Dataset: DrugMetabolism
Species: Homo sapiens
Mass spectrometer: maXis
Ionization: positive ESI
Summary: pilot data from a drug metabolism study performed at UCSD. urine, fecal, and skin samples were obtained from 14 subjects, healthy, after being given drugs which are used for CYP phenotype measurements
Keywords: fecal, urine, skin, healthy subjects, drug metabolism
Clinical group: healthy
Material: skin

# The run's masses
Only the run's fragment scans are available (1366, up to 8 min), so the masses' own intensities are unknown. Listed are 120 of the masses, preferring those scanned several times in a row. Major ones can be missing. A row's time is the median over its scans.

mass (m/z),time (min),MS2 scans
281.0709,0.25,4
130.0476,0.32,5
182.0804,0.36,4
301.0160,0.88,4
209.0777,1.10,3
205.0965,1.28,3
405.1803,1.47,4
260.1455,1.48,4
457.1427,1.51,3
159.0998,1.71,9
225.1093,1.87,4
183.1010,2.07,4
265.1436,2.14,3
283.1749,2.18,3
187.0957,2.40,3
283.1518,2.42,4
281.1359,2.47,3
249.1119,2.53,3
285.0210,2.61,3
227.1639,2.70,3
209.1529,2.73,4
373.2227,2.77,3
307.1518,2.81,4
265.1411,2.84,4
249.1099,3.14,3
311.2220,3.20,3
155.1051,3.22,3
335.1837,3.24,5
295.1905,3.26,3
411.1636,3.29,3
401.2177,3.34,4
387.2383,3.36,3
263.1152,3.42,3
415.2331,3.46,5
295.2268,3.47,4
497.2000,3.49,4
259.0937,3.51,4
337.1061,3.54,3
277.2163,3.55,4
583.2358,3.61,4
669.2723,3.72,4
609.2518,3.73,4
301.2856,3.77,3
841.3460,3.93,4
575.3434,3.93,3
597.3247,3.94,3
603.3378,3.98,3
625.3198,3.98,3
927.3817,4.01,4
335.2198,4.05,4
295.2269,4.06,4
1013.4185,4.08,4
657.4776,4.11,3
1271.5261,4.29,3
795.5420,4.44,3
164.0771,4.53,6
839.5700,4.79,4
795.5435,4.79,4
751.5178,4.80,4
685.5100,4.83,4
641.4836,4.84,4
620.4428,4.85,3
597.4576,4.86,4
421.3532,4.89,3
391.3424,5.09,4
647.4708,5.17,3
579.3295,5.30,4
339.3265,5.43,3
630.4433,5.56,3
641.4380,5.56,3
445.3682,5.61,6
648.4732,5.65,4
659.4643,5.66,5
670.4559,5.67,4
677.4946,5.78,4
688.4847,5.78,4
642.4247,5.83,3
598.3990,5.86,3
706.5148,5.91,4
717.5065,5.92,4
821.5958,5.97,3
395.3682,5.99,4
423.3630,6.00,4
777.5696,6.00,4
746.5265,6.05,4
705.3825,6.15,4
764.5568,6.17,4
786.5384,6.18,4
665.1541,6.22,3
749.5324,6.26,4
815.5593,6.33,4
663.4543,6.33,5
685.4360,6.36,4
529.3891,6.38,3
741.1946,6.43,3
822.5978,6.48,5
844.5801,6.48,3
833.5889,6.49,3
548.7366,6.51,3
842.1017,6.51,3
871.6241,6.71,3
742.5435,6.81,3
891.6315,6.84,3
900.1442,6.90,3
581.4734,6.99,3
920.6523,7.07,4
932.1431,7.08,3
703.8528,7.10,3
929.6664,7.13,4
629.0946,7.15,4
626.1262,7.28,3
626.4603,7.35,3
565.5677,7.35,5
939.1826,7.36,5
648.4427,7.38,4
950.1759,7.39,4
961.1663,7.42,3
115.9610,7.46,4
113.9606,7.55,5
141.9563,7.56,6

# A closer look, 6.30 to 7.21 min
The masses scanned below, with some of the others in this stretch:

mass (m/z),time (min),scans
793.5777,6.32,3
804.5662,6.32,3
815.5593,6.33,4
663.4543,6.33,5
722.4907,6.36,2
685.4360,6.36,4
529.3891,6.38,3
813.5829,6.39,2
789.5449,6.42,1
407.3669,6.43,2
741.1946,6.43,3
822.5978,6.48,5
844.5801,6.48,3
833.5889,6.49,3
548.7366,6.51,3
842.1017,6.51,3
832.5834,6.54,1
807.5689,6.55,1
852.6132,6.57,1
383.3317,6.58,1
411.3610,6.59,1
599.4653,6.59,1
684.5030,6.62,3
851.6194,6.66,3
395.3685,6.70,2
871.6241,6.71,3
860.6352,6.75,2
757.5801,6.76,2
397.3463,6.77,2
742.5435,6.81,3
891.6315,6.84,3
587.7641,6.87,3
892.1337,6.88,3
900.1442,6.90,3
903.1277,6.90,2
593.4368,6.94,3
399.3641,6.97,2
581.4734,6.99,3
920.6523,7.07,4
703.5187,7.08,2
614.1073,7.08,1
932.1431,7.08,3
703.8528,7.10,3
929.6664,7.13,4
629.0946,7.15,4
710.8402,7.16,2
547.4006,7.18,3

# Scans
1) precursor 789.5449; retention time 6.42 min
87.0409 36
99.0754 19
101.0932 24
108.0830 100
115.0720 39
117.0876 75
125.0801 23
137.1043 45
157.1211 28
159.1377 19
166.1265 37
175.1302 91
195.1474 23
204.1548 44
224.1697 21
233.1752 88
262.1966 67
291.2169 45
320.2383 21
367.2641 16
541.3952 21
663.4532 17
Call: Ion formula probably C46H78O8P+. This ion alone may not settle the call. Some main peaks are unassigned, so the spectrum may be mixed.

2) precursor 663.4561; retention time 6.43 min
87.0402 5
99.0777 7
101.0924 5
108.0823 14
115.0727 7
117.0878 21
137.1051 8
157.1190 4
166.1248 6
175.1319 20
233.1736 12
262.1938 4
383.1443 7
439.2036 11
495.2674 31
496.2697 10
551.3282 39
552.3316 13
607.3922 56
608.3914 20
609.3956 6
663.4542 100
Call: Level 3: C42H63O4P | [M+H]+ | Tris(2,4-di-tert-butylphenyl)phosphate or isomer | CC(C)(C)c1ccc(OP(=O)(Oc2ccc(C(C)(C)C)cc2C(C)(C)C)Oc2ccc(C(C)(C)C)cc2C(C)(C)C)c(C(C)(C)C)c1.
Peak formulas, by exact mass:
439.2036: C26H32O4P+
495.2674: C30H40O4P+
551.3282: C34H48O4P+
607.3922: C38H56O4P+
663.4542: C42H64O4P+ precursor

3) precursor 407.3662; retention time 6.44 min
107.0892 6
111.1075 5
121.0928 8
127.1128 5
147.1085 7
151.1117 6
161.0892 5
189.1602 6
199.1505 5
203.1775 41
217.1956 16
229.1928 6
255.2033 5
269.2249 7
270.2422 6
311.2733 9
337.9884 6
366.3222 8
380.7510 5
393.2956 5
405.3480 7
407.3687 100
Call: The ion is C30H47+. A better scan would help confirm this.

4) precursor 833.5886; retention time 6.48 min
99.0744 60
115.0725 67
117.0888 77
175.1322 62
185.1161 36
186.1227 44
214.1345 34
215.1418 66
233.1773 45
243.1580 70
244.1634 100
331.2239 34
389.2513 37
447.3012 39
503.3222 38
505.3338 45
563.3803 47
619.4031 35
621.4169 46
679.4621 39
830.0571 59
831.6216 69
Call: A weak lead: PC 40:7, C48H82NO8P, [M+H]+. What was isolated is the M+1 isotope of that ion. Confidence 0.53.

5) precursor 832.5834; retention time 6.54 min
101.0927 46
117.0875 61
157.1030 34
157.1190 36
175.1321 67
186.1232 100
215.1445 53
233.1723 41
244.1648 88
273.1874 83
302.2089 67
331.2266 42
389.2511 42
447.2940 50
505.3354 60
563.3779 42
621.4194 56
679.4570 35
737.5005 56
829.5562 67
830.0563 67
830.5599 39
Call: Ion formula probably C48H83NO8P+. A better scan would help confirm this.

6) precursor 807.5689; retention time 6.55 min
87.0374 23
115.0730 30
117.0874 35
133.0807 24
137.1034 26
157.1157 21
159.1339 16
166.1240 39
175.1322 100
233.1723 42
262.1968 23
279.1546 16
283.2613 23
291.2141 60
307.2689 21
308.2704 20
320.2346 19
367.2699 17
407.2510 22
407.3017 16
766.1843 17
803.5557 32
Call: Ion formula probably C46H81NO8P+. What was isolated is the M+1 isotope of that ion.

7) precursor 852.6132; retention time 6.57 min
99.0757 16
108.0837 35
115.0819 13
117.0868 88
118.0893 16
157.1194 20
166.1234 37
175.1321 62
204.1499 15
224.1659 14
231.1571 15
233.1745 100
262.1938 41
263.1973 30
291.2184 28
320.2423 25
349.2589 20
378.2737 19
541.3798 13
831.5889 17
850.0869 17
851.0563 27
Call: Low-mass fragments fit 166.1234 C10H16NO+.

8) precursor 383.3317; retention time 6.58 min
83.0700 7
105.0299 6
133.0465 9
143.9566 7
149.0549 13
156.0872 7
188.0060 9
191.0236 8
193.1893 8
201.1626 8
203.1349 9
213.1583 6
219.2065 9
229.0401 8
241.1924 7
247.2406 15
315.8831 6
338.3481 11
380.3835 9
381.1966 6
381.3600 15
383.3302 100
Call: Ion formula probably C27H43O+. A better scan would help confirm this.

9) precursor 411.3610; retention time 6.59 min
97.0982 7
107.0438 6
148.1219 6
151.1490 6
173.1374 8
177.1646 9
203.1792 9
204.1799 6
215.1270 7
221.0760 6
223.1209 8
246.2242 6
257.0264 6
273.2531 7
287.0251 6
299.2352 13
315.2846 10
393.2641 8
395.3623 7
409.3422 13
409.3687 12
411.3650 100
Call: Ion formula probably C29H47O+. A better scan would help confirm this.

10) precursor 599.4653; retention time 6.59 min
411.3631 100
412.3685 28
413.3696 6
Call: Likely formula C38H62O5 ([M+H]+, ion C38H63O5+). A better scan would help confirm this. Confidence 0.72.
Structure candidates for C38H62O5 [M+H]+, most likely first:
CCC(CCC(C)C1CCC2C3C(=O)C=C4CC(OC(=O)CCCCCCCC(=O)O)CCC4(C)C3CCC12C)C(C)C (in silico), p=0.13
something else, p=0.87
Peak formulas, by exact mass:
411.3631: C29H47O+

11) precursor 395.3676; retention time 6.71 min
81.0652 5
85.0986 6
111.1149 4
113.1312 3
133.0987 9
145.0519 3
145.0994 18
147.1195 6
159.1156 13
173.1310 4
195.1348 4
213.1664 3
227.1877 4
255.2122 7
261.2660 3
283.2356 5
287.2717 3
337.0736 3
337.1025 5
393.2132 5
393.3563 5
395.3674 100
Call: Ion formula probably C29H47+. A better scan would help confirm this.

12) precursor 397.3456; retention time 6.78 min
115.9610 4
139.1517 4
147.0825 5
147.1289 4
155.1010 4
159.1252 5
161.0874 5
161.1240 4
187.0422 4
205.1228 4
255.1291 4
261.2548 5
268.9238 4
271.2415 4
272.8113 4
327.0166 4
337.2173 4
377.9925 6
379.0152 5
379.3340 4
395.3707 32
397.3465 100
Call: Ion formula probably C28H45O+. A better scan would help confirm this.

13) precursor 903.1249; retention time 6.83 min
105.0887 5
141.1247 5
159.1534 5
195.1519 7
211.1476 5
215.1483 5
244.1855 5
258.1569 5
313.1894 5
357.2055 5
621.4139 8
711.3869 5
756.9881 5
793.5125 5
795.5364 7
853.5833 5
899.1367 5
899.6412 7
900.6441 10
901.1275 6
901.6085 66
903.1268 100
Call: No annotation.

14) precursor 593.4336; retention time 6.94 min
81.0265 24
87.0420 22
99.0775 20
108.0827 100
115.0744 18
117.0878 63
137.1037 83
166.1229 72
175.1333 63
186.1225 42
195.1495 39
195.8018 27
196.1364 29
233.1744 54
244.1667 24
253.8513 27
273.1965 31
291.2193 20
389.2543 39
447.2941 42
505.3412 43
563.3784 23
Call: Low-mass fragments fit 87.0420 C4H7O2+.

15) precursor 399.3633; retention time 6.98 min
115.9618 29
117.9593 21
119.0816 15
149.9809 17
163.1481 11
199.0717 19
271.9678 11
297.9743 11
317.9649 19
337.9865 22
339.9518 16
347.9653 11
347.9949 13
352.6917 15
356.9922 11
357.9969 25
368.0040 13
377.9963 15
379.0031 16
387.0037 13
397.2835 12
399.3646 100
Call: Ion formula probably C28H47O+. A better scan would help confirm this. Some main peaks are unassigned, so the spectrum may be mixed.

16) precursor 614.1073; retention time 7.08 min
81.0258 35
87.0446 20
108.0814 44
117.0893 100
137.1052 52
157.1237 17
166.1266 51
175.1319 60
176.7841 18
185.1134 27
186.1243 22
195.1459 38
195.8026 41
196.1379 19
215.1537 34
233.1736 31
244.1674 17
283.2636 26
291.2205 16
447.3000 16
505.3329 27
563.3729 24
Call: Low-mass fragments fit 108.0814 C7H10N+, 87.0446 C4H7O2+.

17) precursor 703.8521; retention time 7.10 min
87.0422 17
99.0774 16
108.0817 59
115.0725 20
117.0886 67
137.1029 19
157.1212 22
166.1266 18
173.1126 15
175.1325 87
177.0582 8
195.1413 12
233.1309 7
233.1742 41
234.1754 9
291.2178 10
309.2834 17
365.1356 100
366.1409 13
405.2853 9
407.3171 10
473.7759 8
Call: Low-mass fragments fit 108.0817 C7H10N+, 87.0422 C4H7O2+.

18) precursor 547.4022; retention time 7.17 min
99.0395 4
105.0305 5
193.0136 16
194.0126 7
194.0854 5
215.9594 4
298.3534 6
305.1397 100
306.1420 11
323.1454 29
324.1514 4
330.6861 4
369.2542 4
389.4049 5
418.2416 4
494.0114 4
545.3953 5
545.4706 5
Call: Likely formula C33H54O6 ([M+H]+, ion C33H55O6+). Confidence 0.95. Likely class: Benzene and substituted derivatives.
Peak formulas, by exact mass:
193.0136: C9H5O5+
305.1397: C17H21O5+
323.1454: C17H23O6+

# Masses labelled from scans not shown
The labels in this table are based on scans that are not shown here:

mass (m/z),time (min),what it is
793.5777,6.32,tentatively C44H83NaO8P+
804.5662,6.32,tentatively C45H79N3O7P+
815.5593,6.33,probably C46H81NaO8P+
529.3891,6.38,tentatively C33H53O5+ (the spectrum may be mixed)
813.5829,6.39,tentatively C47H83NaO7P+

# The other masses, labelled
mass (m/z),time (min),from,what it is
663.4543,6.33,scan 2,"tentatively Tris(2,4-di-tert-butylphenyl)phosphate or an isomer, C42H63O4P [M+H]+, usually a lab contaminant"
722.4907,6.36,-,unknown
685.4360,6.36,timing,"probably [M+Na]+ of the molecule that gives 663.4543 (tentatively Tris(2,4-di-tert-butylphenyl)phosphate or an isomer), usually a lab contaminant"
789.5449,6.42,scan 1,tentatively C46H78O8P+ (the spectrum may be mixed)
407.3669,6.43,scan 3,probably C30H47+
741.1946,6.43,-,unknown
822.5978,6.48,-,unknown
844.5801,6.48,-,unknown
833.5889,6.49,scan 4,perhaps an isotope peak of C48H83NO8P+
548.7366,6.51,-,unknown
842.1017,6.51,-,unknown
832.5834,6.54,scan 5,tentatively C48H83NO8P+
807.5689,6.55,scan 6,perhaps an isotope peak of C46H81NO8P+
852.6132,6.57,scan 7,unknown
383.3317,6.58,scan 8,tentatively C27H43O+
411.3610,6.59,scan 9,tentatively C29H47O+
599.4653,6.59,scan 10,probably C38H62O5 [M+H]+
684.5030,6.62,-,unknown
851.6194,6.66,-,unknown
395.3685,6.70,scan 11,tentatively C29H47+
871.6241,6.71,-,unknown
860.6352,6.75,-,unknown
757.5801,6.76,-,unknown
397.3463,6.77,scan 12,tentatively C28H45O+
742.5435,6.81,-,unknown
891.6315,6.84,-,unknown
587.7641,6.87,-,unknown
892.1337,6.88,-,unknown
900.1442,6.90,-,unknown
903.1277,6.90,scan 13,unknown
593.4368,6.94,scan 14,unknown
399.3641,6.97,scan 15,tentatively C28H47O+ (the spectrum may be mixed)
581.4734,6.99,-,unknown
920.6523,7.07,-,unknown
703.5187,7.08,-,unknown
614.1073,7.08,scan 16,unknown
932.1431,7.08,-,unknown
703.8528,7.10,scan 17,unknown
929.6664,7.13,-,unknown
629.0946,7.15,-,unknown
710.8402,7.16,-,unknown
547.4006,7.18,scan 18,probably C33H54O6 [M+H]+

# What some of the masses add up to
- At 6.33 min, 2 masses probably come from one molecule, tentatively Tris(2,4-di-tert-butylphenyl)phosphate or an isomer (C42H63O4P), usually a lab contaminant: 663.4543 [M+H]+ and 685.4360 [M+Na]+.